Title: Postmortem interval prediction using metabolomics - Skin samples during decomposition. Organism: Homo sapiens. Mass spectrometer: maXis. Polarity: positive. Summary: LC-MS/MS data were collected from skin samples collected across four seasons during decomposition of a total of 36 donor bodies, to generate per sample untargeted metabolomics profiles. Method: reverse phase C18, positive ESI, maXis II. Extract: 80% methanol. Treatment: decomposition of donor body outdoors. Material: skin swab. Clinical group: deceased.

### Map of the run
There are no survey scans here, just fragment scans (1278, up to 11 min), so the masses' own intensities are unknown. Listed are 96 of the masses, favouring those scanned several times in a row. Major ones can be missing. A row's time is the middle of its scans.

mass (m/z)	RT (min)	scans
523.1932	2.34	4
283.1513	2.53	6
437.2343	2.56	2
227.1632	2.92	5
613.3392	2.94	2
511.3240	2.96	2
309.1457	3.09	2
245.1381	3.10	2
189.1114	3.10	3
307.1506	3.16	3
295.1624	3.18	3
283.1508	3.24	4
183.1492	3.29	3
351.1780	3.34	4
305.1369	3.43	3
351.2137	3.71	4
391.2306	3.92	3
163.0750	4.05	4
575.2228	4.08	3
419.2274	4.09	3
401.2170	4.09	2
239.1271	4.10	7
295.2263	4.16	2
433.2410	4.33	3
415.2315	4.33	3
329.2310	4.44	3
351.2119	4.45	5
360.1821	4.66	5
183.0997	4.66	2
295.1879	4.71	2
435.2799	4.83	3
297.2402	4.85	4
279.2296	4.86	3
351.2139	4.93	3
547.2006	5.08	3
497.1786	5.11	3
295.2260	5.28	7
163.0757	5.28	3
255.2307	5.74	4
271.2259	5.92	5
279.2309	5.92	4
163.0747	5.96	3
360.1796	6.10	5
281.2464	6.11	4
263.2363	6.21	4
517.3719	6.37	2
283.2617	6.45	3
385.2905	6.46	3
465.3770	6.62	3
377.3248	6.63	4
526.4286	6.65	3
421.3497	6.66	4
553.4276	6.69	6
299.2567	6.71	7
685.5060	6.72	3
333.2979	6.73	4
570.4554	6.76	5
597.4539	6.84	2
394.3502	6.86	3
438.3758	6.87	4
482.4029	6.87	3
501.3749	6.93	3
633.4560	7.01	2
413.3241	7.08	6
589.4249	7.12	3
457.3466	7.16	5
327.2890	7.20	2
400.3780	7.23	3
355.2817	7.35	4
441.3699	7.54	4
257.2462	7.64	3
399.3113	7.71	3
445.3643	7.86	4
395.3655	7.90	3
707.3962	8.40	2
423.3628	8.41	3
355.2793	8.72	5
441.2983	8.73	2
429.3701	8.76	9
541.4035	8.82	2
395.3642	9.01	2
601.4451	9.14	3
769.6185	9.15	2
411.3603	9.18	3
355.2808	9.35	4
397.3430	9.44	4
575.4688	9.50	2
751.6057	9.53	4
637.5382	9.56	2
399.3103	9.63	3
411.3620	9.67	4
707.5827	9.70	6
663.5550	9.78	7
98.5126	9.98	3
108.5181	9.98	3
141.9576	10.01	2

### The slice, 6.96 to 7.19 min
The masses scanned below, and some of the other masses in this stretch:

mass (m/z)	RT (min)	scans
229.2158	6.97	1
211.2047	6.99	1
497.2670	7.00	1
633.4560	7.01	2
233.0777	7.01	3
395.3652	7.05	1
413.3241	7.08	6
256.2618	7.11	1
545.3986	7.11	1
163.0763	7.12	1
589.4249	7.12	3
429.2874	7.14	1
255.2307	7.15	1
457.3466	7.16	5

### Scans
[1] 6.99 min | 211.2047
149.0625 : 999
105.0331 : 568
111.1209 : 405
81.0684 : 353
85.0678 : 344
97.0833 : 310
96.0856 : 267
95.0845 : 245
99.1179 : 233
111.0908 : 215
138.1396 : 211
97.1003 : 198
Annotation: Composition C14H27O+; not identified further. A better scan would help confirm this. Much of the strong signal is not assigned to this ion.

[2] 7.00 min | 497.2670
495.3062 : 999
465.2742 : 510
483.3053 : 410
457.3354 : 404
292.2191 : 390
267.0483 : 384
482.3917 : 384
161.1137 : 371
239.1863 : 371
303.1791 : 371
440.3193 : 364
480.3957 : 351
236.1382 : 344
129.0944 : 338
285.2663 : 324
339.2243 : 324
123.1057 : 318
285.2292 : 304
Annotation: Best ion formula, uncertain: C24H42NaO9+. Another ion of the same compound would help confirm this. Much of the strong signal is not assigned to this ion.

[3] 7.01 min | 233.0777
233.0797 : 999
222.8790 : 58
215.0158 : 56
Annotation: Best ion formula, uncertain: C11H14NaO4+. A better scan would help confirm this.

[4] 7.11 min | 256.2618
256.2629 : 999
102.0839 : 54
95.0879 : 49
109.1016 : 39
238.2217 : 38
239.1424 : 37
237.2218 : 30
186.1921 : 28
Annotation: Best ion formula, uncertain: C16H34NO+. A better scan would help confirm this.

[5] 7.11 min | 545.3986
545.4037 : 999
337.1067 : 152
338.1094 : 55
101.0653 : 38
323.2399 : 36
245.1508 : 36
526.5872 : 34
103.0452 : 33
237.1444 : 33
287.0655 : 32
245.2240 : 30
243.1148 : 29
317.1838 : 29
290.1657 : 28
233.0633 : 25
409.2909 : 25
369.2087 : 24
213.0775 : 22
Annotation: Best ion formula, uncertain: C28H58NaO8+. Another ion of the same compound would help confirm this.

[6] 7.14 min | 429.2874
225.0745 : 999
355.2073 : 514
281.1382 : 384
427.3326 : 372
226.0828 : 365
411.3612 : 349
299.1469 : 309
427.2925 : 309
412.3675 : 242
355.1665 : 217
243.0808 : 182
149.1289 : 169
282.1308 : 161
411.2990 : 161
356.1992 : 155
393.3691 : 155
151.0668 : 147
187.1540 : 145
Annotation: Best ion formula, uncertain: C23H41O7+. A better scan would help confirm this. Much of the strong signal is not assigned to this ion.

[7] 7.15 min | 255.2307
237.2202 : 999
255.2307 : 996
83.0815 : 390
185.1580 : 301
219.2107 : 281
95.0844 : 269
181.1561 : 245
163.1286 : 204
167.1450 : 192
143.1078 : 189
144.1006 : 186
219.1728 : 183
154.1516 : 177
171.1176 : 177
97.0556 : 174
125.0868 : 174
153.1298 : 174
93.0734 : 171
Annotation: Tentatively the lipid FA 16:1 (C16H30O2, [M+H]+). Much of the strong signal is not assigned to this ion.

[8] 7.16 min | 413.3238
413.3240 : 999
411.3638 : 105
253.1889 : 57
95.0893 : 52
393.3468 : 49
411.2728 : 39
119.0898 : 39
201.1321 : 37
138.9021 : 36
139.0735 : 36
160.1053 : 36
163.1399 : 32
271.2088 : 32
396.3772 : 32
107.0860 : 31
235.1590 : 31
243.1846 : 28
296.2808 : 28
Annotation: Best ion formula, uncertain: C24H45O5+. A better scan would help confirm this.

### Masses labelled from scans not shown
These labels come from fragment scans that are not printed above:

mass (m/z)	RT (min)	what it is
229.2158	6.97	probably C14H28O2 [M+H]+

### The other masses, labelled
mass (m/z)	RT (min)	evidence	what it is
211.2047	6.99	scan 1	probably C14H27O+ (the spectrum may be mixed)
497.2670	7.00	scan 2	tentatively C24H42NaO9+ (the spectrum may be mixed)
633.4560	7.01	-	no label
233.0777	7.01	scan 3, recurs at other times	tentatively C11H14NaO4+ (perhaps background, or a peak's tail)
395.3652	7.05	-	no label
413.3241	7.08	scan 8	tentatively C24H45O5+
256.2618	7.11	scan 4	tentatively C16H34NO+
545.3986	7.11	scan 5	tentatively C28H58NaO8+
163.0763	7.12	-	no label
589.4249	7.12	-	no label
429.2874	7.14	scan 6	tentatively C23H41O7+ (the spectrum may be mixed)
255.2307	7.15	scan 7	tentatively FA 16:1, C16H30O2 [M+H]+ (the spectrum may be mixed)
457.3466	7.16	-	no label